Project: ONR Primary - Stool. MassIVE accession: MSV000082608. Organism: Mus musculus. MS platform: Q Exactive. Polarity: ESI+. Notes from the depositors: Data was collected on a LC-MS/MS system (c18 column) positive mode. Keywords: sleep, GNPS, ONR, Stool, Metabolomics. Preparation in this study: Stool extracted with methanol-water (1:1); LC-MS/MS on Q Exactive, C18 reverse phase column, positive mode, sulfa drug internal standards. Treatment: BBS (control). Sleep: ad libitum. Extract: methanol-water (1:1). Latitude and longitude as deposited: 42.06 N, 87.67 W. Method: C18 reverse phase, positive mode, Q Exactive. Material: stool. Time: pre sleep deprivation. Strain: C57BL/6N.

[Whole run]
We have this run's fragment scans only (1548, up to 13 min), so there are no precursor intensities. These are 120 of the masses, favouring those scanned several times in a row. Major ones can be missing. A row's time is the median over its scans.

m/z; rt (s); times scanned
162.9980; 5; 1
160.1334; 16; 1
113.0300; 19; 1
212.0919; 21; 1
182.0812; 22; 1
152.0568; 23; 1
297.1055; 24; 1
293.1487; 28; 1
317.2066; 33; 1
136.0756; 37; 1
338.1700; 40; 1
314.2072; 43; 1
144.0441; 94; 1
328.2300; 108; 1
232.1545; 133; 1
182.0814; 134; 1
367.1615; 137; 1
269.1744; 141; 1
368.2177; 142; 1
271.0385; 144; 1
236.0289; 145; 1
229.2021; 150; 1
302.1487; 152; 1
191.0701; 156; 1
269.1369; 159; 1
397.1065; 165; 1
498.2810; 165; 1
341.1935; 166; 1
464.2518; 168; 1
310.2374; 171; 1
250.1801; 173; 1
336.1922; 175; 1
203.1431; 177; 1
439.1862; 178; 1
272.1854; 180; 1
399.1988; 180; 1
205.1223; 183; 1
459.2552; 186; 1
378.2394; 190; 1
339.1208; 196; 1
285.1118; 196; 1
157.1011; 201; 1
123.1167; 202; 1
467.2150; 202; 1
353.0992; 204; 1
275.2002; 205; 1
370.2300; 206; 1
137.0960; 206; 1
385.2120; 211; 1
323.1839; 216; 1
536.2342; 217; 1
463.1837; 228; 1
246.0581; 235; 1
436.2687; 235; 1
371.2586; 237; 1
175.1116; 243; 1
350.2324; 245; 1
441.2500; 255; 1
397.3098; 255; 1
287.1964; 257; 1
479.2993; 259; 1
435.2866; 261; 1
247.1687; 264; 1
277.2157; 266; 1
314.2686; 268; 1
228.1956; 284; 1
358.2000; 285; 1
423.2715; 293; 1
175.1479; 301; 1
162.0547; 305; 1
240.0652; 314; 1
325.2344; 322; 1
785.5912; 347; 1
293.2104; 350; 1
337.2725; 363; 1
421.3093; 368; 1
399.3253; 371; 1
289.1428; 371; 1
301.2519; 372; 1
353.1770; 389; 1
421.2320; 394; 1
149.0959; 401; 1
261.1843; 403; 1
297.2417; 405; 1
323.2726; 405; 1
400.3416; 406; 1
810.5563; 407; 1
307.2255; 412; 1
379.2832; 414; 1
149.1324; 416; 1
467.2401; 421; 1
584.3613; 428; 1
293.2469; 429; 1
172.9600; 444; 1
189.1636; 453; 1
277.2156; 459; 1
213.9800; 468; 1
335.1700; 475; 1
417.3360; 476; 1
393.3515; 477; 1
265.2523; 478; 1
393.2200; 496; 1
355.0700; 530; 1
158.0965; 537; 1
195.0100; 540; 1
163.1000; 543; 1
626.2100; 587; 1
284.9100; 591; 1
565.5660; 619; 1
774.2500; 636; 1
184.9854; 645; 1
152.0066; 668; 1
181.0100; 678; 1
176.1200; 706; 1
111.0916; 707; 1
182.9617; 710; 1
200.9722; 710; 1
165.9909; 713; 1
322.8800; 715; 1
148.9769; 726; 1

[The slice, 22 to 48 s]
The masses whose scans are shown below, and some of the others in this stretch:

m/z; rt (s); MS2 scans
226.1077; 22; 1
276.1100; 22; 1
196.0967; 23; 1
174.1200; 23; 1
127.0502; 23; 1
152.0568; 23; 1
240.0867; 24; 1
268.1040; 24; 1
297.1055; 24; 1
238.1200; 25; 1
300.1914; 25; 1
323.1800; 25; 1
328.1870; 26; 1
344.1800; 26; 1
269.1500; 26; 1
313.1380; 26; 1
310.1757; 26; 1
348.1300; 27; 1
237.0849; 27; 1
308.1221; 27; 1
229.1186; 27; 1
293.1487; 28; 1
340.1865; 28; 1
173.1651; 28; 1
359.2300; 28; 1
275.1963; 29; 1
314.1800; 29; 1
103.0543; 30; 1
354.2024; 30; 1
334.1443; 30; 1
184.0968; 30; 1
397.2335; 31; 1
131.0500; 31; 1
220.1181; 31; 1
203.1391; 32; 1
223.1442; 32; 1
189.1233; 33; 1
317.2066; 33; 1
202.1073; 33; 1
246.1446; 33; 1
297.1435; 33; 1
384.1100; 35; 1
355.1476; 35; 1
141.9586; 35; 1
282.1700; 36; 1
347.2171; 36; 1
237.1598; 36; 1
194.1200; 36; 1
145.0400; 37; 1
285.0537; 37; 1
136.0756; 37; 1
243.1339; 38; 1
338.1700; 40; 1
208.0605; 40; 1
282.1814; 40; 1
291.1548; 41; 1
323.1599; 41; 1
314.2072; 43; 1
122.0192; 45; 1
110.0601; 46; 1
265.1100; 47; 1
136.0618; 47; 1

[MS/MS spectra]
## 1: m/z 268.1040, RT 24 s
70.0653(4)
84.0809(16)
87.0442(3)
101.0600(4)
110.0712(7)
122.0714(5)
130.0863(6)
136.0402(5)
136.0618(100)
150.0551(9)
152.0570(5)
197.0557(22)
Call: Tentatively Adenosine, Nc1ncnc2c1ncn2C1OC(CO)C(O)C1O or a related isomer (C10H13N5O4, [M+H]+). Likely class: Purine nucleosides.
Chance of each structure for C10H13N5O4 [M+H]+: Adenosine, Nc1ncnc2c1ncn2C1OC(CO)C(O)C1O, p=0.37; not listed, p=0.63
Peak assignments: m/z 70.0653 C4H8N+; m/z 84.0809 C5H10N+; m/z 110.0712 C5H8N3+; m/z 122.0714 C6H8N3+; m/z 130.0863 C6H12NO2+; m/z 136.0618 C5H6N5+; m/z 150.0551 C8H8NO2+; m/z 152.0570 C5H6N5O+; m/z 197.0557 C8H9N2O4+ (C2H5N3 lost)

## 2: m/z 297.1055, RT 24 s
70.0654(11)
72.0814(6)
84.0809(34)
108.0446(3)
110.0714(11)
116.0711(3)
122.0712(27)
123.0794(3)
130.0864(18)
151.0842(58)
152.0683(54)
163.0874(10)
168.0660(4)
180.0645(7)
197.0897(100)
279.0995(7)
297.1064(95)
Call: C11H18N2NaO6+; most likely C11H18N2O6 as [M+Na]+. No structure assigned. Likely class: Carboxylic acids and derivatives.
Chance of each structure for C11H18N2O6 [M+Na]+: CC(=O)NCCCC(NC(=O)CCC(=O)O)C(=O)O (in silico), p=0.11; not listed, p=0.89
Peak assignments: m/z 70.0654 C4H8N+; m/z 72.0814 C4H10N+; m/z 84.0809 C5H10N+; m/z 130.0864 C6H12NO2+; m/z 151.0842 C6H12N2NaO+; m/z 152.0683 C6H11NNaO2+; m/z 163.0874 C9H11N2O+; m/z 180.0645 C9H10NO3+; m/z 197.0897 C7H14N2NaO3+; m/z 297.1064 C11H18N2NaO6+ (precursor)

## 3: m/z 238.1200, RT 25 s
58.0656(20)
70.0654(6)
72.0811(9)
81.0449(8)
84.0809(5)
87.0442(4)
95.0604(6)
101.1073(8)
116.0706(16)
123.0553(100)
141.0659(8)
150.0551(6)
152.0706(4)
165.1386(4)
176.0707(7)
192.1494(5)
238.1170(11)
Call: Small ions: 141.0659 C6H9N2O2+, 123.0553 C6H7N2O+, 116.0706 C5H10NO2+, 101.1073 C5H13N2+, 95.0604 C5H7N2+, 81.0449 C4H5N2+, 72.0811 C4H10N+, 70.0654 C4H8N+, 58.0656 C3H8N+. Formula: undetermined. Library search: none.

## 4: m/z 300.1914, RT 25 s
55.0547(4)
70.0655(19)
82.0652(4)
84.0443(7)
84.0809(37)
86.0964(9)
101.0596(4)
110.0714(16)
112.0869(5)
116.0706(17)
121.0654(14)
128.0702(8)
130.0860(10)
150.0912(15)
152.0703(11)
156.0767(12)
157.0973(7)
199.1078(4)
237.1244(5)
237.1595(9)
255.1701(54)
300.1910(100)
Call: Tentative composition C14H26N3O4+. A better scan would help confirm this.
Peak assignments: m/z 55.0547 C4H7+; m/z 70.0655 C4H8N+; m/z 82.0652 C5H8N+; m/z 84.0443 C4H6NO+; m/z 84.0809 C5H10N+; m/z 86.0964 C5H12N+; m/z 101.0596 C5H9O2+; m/z 110.0714 C5H8N3+; m/z 112.0869 C5H10N3+; m/z 116.0706 C5H10NO2+; m/z 121.0654 C8H9O+; m/z 128.0702 C6H10NO2+; m/z 130.0860 C6H12NO2+; m/z 150.0912 C9H12NO+; m/z 152.0703 C8H10NO2+; m/z 156.0767 C6H10N3O2+; m/z 157.0973 C7H13N2O2+; m/z 199.1078 C9H15N2O3+; m/z 237.1595 C13H21N2O2+ (CH5NO2 lost); m/z 255.1701 C13H23N2O3+ (CH3NO lost); m/z 300.1910 C14H26N3O4+ (precursor)

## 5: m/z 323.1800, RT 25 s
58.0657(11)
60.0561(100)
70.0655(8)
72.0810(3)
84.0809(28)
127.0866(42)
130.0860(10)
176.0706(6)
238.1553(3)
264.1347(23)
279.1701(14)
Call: Small ions: 130.0860 C6H12NO2+, 127.0866 C6H11N2O+, 84.0809 C5H10N+, 70.0655 C4H8N+, 58.0657 C3H8N+. Possible markers: 84.0809 (lysine or pipecolate immonium). Formula: undetermined. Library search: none.

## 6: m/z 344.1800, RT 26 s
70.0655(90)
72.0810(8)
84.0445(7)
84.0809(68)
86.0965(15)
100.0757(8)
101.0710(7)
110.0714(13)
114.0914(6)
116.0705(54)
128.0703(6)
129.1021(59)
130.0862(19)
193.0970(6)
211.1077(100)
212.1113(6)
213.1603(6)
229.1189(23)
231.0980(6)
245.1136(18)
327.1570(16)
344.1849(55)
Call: Formula candidates: C15H26N3O6+, score 0.76. If right, neutral C15H25N3O6, [M+H]+. If C15H26N3O6+: fragment formulas: 245.1136 C10H17N2O5+, 231.0980 C9H15N2O5+, 229.1189 C10H17N2O4+, 213.1603 C11H21N2O2+, 211.1077 C10H15N2O3+, 193.0970 C10H13N2O2+, 130.0862 C6H12NO2+, 129.1021 C6H13N2O+, 128.0703 C6H10NO2+, 116.0705 C5H10NO2+, 114.0914 C6H12NO+, 110.0714 C5H8N3+, 101.0710 C4H9N2O+, 100.0757 C5H10NO+, 86.0965 C5H12N+, 84.0809 C5H10N+, 84.0445 C4H6NO+, 72.0810 C4H10N+, 70.0655 C4H8N+. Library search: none.

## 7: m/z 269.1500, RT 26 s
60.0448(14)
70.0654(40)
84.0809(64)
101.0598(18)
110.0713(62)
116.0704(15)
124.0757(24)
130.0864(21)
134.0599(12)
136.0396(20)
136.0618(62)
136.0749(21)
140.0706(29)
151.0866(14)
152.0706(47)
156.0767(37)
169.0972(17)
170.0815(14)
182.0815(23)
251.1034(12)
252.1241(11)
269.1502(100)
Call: Losses from the precursor: NH3 to 252.1241. Small ions: 170.0815 C8H12NO3+, 169.0972 C8H13N2O2+, 152.0706 C8H10NO2+, 151.0866 C8H11N2O+, 140.0706 C7H10NO2+, 136.0618 C5H6N5+, 130.0864 C6H12NO2+, 124.0757 C7H10NO+, 116.0704 C5H10NO2+, 110.0713 C5H8N3+, 101.0598 C5H9O2+, 84.0809 C5H10N+, 70.0654 C4H8N+, 60.0448 C2H6NO+. Possible markers: 136.0618 (protonated adenine), 110.0713 (histidine immonium), 84.0809 (lysine or pipecolate immonium). Formula: undetermined. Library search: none.

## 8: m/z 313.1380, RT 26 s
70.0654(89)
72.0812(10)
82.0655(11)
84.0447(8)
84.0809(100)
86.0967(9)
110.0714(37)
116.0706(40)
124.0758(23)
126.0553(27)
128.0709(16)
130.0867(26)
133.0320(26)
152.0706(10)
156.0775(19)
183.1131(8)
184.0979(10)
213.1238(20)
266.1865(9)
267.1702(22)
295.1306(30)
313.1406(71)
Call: Tentative composition C14H21N2O6+.
Chance of each structure for C14H20N2O6 [M+H]+: O=C(O)CCC(=O)N1CCCC1C(=O)N1CCCC1C(=O)O (in silico), p=0.12; not listed, p=0.88
Peak assignments: m/z 70.0654 C4H8N+; m/z 72.0812 C4H10N+; m/z 82.0655 C5H8N+; m/z 84.0447 C4H6NO+; m/z 84.0809 C5H10N+; m/z 86.0967 C5H12N+; m/z 116.0706 C5H10NO2+; m/z 124.0758 C7H10NO+; m/z 126.0553 C6H8NO2+; m/z 128.0709 C6H10NO2+; m/z 130.0867 C6H12NO2+; m/z 152.0706 C8H10NO2+; m/z 183.1131 C9H15N2O2+; m/z 213.1238 C10H17N2O3+; m/z 313.1406 C14H21N2O6+ (precursor)

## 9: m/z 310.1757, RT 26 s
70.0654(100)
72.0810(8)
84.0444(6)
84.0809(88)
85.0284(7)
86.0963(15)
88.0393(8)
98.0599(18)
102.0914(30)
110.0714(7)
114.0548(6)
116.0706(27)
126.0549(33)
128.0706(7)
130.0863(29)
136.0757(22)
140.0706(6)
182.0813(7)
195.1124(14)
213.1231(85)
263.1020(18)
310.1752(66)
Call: [M+H]+ of C15H23N3O4; probably Pro-Pro-Pro, O=C(O)C1CCCN1C(=O)C1CCCN1C(=O)C1CCCN1 or a near isomer. Likely class: Polypeptides.
Peak assignments: m/z 70.0654 C4H8N+; m/z 72.0810 C4H10N+; m/z 84.0444 C4H6NO+; m/z 84.0809 C5H10N+; m/z 85.0284 C4H5O2+; m/z 86.0963 C5H12N+; m/z 88.0393 C3H6NO2+; m/z 98.0599 C5H8NO+; m/z 102.0914 C5H12NO+; m/z 110.0714 C5H8N3+; m/z 114.0548 C5H8NO2+; m/z 116.0706 C5H10NO2+; m/z 126.0549 C6H8NO2+; m/z 128.0706 C6H10NO2+; m/z 130.0863 C6H12NO2+; m/z 136.0757 C8H10NO+; m/z 140.0706 C7H10NO2+; m/z 182.0813 C9H12NO3+; m/z 195.1124 C10H15N2O2+; m/z 213.1231 C10H17N2O3+ (C5H7NO lost); m/z 310.1752 C15H24N3O4+ (precursor)

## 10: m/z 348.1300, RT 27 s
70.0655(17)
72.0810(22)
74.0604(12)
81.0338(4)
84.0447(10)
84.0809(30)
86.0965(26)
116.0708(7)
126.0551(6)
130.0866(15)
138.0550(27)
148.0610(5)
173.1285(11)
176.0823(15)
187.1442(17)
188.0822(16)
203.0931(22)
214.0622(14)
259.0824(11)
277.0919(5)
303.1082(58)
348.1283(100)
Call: Losses from the precursor: CH3NO to 303.1082. Small ions: 173.1285 C8H17N2O2+, 138.0550 C7H8NO2+, 130.0866 C6H12NO2+, 126.0551 C6H8NO2+, 116.0708 C5H10NO2+, 86.0965 C5H12N+, 84.0809 C5H10N+, 84.0447 C4H6NO+, 81.0338 C5H5O+, 74.0604 C3H8NO+, 72.0810 C4H10N+, 70.0655 C4H8N+. Possible markers: 86.0965 (leucine or isoleucine immonium), 84.0809 (lysine or pipecolate immonium), 84.0447 (glutamate or glutamine fragment). Formula candidates: C15H18N5O5+, score 0.39. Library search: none.

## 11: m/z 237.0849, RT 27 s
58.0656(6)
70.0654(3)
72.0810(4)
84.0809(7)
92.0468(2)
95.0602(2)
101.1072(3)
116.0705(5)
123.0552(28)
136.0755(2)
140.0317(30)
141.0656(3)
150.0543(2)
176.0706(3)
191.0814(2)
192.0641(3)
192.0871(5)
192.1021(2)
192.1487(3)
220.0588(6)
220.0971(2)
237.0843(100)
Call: Tentative composition C9H14N2NaO4+.
Peak assignments: m/z 58.0656 C3H8N+; m/z 70.0654 C4H8N+; m/z 72.0810 C4H10N+; m/z 84.0809 C5H10N+; m/z 92.0468 C4H7NNa+; m/z 95.0602 C5H7N2+; m/z 101.1072 C5H13N2+; m/z 116.0705 C5H10NO2+; m/z 123.0552 C6H7N2O+; m/z 136.0755 C8H10NO+; m/z 140.0317 C4H7NNaO3+ (C5H7NO lost); m/z 141.0656 C6H9N2O2+ (C3H5NaO2 lost); m/z 150.0543 C8H8NO2+; m/z 220.0588 C9H11NNaO4+ (NH3 lost); m/z 237.0843 C9H14N2NaO4+ (precursor)

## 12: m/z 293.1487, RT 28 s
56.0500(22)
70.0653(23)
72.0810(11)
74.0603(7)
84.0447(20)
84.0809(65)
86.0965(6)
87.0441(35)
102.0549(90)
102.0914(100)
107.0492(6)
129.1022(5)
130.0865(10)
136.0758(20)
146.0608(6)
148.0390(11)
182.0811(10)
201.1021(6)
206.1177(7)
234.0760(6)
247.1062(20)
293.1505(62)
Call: C15H21N2O4+; most likely C15H20N2O4 as [M+H]+. No structure assigned. A better scan would help confirm this.
Peak assignments: m/z 56.0500 C3H6N+; m/z 70.0653 C4H8N+; m/z 72.0810 C4H10N+; m/z 74.0603 C3H8NO+; m/z 84.0447 C4H6NO+; m/z 84.0809 C5H10N+; m/z 86.0965 C5H12N+; m/z 87.0441 C4H7O2+; m/z 102.0549 C4H8NO2+; m/z 102.0914 C5H12NO+; m/z 107.0492 C7H7O+; m/z 129.1022 C6H13N2O+; m/z 130.0865 C6H12NO2+; m/z 136.0758 C8H10NO+; m/z 146.0608 C9H8NO+; m/z 148.0390 C8H6NO2+; m/z 182.0811 C9H12NO3+; m/z 201.1021 C12H13N2O+ (C3H8O3 lost); m/z 206.1177 C12H16NO2+ (C3H5NO2 lost); m/z 234.0760 C12H12NO4+ (C3H9N lost); m/z 293.1505 C15H21N2O4+ (precursor)

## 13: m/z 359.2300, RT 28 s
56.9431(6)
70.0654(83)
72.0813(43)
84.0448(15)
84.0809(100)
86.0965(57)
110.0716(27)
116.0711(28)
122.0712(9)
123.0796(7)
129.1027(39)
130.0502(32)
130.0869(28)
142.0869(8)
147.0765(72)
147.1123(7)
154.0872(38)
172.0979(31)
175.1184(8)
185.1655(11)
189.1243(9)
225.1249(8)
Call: Tentative composition C16H31N4O5+.
Peak assignments: m/z 70.0654 C4H8N+; m/z 72.0813 C4H10N+; m/z 84.0448 C4H6NO+; m/z 84.0809 C5H10N+; m/z 86.0965 C5H12N+; m/z 110.0716 C5H8N3+; m/z 116.0711 C5H10NO2+; m/z 122.0712 C6H8N3+; m/z 123.0796 C8H11O+; m/z 129.1027 C6H13N2O+; m/z 130.0502 C5H8NO3+; m/z 130.0869 C6H12NO2+; m/z 142.0869 C7H12NO2+; m/z 147.0765 C5H11N2O3+; m/z 147.1123 C6H15N2O2+; m/z 175.1184 C6H15N4O2+; m/z 185.1655 C10H21N2O+

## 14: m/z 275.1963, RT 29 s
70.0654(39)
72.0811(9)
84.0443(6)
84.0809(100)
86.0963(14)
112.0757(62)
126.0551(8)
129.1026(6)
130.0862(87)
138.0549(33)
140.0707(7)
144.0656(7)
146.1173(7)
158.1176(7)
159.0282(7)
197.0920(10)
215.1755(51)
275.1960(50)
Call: C13H27N2O4+; most likely C13H26N2O4 as [M+H]+. No structure assigned. Likely class: Carboxylic acids and derivatives.
Peak assignments: m/z 70.0654 C4H8N+; m/z 72.0811 C4H10N+; m/z 84.0443 C4H6NO+; m/z 84.0809 C5H10N+; m/z 86.0963 C5H12N+; m/z 112.0757 C6H10NO+; m/z 126.0551 C6H8NO2+; m/z 129.1026 C6H13N2O+; m/z 130.0862 C6H12NO2+; m/z 138.0549 C7H8NO2+; m/z 140.0707 C7H10NO2+; m/z 144.0656 C6H10NO3+; m/z 146.1173 C7H16NO2+; m/z 158.1176 C8H16NO2+; m/z 215.1755 C11H23N2O2+ (C2H4O2 lost); m/z 275.1960 C13H27N2O4+ (precursor)

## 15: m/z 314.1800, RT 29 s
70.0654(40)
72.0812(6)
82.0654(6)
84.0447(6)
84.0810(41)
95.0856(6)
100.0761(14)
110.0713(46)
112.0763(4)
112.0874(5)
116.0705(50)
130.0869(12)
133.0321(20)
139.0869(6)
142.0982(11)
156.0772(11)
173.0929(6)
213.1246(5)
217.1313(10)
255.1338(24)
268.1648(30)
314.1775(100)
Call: Small ions: 130.0869 C6H12NO2+, 116.0705 C5H10NO2+, 112.0763 C6H10NO+, 110.0713 C5H8N3+, 100.0761 C5H10NO+, 95.0856 C7H11+, 84.0810 C5H10N+, 84.0447 C4H6NO+, 82.0654 C5H8N+, 72.0812 C4H10N+, 70.0654 C4H8N+. Possible markers: 110.0713 (histidine immonium), 84.0810 (lysine or pipecolate immonium), 70.0654 (proline immonium). Formula: undetermined. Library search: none.

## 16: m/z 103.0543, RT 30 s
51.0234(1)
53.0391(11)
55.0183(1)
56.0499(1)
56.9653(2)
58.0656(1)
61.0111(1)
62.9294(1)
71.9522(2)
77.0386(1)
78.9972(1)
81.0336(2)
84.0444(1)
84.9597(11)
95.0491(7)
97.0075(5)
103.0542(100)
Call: Composition C8H7+; not identified further. Another ion of the same compound would help confirm this.

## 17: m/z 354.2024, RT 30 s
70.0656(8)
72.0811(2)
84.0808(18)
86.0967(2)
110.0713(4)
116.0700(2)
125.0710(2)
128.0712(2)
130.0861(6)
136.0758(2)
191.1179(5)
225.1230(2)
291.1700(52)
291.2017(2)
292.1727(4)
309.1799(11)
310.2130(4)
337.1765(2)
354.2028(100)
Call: Tentative composition C17H28N3O5+.
Peak assignments: m/z 70.0656 C4H8N+; m/z 84.0808 C5H10N+; m/z 110.0713 C5H8N3+; m/z 116.0700 C5H10NO2+; m/z 130.0861 C6H12NO2+; m/z 191.1179 C11H15N2O+; m/z 225.1230 C11H17N2O3+; m/z 291.1700 C16H23N2O3+ (CH5NO2 lost); m/z 309.1799 C16H25N2O4+ (CH3NO lost); m/z 310.2130 C16H28N3O3+ (CO2 lost); m/z 354.2028 C17H28N3O5+ (precursor)

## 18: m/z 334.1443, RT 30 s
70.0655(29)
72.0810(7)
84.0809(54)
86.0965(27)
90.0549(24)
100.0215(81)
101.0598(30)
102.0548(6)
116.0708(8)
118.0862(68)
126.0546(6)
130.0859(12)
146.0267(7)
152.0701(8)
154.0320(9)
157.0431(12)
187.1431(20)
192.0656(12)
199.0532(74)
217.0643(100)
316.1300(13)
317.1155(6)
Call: Small ions: 118.0862 C5H12NO2+, 116.0708 C5H10NO2+, 102.0548 C4H8NO2+, 101.0598 C5H9O2+, 90.0549 C3H8NO2+, 86.0965 C5H12N+, 84.0809 C5H10N+, 72.0810 C4H10N+, 70.0655 C4H8N+. Possible markers: 86.0965 (leucine or isoleucine immonium), 84.0809 (lysine or pipecolate immonium), 70.0655 (proline immonium). Formula: undetermined. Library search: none.

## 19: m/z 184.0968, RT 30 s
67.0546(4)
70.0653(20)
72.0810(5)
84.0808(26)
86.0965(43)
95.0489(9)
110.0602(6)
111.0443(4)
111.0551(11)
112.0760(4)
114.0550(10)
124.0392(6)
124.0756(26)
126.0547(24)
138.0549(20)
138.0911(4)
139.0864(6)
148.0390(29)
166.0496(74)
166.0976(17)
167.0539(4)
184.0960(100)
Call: Composition C9H14NO3+; not identified further.
Peak assignments: m/z 67.0546 C5H7+; m/z 70.0653 C4H8N+; m/z 72.0810 C4H10N+; m/z 84.0808 C5H10N+; m/z 86.0965 C5H12N+ (C4H2O3 lost); m/z 95.0489 C6H7O+ (C3H7NO2 lost); m/z 110.0602 C6H8NO+ (C3H6O2 lost); m/z 111.0443 C6H7O2+ (C3H7NO lost); m/z 112.0760 C6H10NO+ (C3H4O2 lost); m/z 114.0550 C5H8NO2+ (C4H6O lost); m/z 124.0392 C6H6NO2+ (C3H8O lost); m/z 124.0756 C7H10NO+ (C2H4O2 lost); m/z 126.0547 C6H8NO2+ (C3H6O lost); m/z 138.0549 C7H8NO2+ (C2H6O lost); m/z 138.0911 C8H12NO+ (CH2O2 lost); m/z 184.0960 C9H14NO3+ (precursor)

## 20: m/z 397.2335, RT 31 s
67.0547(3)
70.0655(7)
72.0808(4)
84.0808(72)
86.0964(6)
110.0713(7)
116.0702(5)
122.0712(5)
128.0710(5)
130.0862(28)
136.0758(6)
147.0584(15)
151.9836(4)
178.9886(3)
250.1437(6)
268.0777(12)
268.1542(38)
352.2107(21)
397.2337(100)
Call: Small ions: 136.0758 C8H10NO+, 130.0862 C6H12NO2+, 128.0710 C6H10NO2+, 122.0712 C6H8N3+, 116.0702 C5H10NO2+, 110.0713 C5H8N3+, 86.0964 C5H12N+, 84.0808 C5H10N+, 72.0808 C4H10N+, 70.0655 C4H8N+. Possible markers: 84.0808 (lysine or pipecolate immonium). Formula candidates: C19H30N6NaO2+, score 0.26; C20H33N2O6+, score 0.11. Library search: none.

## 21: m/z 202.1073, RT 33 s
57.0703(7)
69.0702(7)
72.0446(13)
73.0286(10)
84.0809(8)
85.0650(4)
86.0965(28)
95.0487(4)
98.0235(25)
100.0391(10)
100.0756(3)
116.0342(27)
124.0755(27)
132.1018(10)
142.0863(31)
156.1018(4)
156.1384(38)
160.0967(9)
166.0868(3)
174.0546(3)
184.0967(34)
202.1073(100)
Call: [M+H-H2O]+ of C9H17NO5, probably pantothenic acid, CC(C)(CO)C(O)C(=O)NCCC(=O)O. Likely class: Organooxygen compounds.
Chance of each structure for C9H17NO5 [M+H-H2O]+: pantothenic acid, CC(C)(CO)C(O)C(=O)NCCC(=O)O, p=0.83; not listed, p=0.17
Peak assignments: m/z 57.0703 C4H9+; m/z 69.0702 C5H9+; m/z 72.0446 C3H6NO+; m/z 73.0286 C3H5O2+; m/z 84.0809 C5H10N+; m/z 85.0650 C5H9O+; m/z 86.0965 C5H12N+; m/z 95.0487 C6H7O+; m/z 98.0235 C4H4NO2+; m/z 100.0391 C4H6NO2+; m/z 100.0756 C5H10NO+; m/z 116.0342 C4H6NO3+ from *C(=O)NCCC(=O)O; m/z 124.0755 C7H10NO+ (C2H6O3 lost); m/z 132.1018 C6H14NO2+ (C3H2O2 lost); m/z 142.0863 C7H12NO2+ (C2H4O2 lost); m/z 156.1018 C8H14NO2+ (CH2O2 lost); m/z 160.0967 C7H14NO3+ (C2H2O lost); m/z 166.0868 C9H12NO2+ (2 H2O lost); m/z 184.0967 C9H14NO3+ (H2O lost); m/z 202.1073 C9H16NO4+ (precursor)

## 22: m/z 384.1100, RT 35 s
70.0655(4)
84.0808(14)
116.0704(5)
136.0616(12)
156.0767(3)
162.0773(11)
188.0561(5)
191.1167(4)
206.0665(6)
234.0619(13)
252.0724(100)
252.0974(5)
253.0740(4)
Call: Small ions: 162.0773 C7H8N5+, 136.0616 C5H6N5+, 116.0704 C5H10NO2+, 84.0808 C5H10N+. Formula: undetermined. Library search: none.

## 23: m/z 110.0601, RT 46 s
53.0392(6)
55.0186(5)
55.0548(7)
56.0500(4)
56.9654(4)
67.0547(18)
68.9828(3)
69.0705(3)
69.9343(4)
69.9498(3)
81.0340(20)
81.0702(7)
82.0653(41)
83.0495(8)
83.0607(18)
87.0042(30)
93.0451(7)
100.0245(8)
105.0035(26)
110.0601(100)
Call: Tentative composition C6H8NO+. Possibly formed in the source.
Peak assignments: m/z 53.0392 C4H5+ (C2H3NO lost); m/z 55.0186 C3H3O+ (C3H5N lost); m/z 55.0548 C4H7+ (C2HNO lost); m/z 56.0500 C3H6N+ (C3H2O lost); m/z 67.0547 C5H7+ (HNCO lost); m/z 81.0340 C5H5O+ (CH3N lost); m/z 82.0653 C5H8N+ (CO lost); m/z 83.0495 C5H7O+ (HCN lost); m/z 110.0601 C6H8NO+ (precursor)

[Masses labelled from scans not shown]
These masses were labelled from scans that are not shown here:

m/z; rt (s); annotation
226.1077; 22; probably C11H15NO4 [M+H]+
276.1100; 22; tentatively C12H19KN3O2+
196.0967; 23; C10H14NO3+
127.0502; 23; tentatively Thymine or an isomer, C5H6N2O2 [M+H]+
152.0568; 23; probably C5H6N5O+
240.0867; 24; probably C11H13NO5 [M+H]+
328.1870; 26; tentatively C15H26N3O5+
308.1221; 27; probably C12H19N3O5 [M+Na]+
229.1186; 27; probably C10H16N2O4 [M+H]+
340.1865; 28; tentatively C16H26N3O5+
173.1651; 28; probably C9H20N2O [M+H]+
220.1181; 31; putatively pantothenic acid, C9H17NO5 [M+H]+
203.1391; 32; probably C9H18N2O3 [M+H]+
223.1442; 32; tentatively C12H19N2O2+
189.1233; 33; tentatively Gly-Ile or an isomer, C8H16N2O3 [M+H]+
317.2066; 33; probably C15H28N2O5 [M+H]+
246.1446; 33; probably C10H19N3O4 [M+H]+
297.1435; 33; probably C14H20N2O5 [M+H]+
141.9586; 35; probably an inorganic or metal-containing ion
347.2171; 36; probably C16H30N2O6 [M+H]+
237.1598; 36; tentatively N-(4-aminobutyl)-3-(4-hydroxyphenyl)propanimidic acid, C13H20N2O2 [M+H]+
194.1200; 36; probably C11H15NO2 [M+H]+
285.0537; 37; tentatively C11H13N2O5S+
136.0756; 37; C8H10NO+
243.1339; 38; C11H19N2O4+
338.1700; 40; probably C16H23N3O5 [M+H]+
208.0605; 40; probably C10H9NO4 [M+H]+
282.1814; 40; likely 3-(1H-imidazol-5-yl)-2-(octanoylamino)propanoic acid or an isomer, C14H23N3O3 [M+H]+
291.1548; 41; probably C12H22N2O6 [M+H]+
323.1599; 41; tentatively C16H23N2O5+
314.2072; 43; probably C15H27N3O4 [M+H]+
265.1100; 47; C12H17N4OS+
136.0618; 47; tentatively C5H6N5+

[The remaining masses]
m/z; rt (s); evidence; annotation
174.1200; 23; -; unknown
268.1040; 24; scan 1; tentatively Adenosine or an isomer, C10H13N5O4 [M+H]+
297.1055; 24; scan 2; probably C11H18N2O6 [M+Na]+
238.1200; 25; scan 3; unknown
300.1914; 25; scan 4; tentatively C14H26N3O4+
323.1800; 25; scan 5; unknown
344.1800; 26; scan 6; unknown
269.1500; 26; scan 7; unknown
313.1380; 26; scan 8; tentatively C14H21N2O6+
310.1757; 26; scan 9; likely Pro-Pro-Pro or an isomer, C15H23N3O4 [M+H]+
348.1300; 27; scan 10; unknown
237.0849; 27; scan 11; tentatively C9H14N2NaO4+
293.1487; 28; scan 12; probably C15H20N2O4 [M+H]+
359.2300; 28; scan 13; tentatively C16H31N4O5+
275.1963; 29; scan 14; probably C13H26N2O4 [M+H]+
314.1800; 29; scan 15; unknown
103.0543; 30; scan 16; probably C8H7+
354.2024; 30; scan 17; tentatively C17H28N3O5+
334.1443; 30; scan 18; unknown
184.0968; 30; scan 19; C9H14NO3+
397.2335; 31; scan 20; unknown
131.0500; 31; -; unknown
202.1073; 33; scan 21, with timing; probably [M+H-H2O]+ of the molecule that gives 220.1181 (putatively pantothenic acid)
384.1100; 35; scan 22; unknown
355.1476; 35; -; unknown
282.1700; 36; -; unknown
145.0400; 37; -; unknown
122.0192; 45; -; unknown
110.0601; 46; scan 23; tentatively C6H8NO+

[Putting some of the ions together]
- At 31 s, 2 masses probably come from one molecule, putatively pantothenic acid (C9H17NO5): 220.1181 [M+H]+ and 202.1073 [M+H-H2O]+.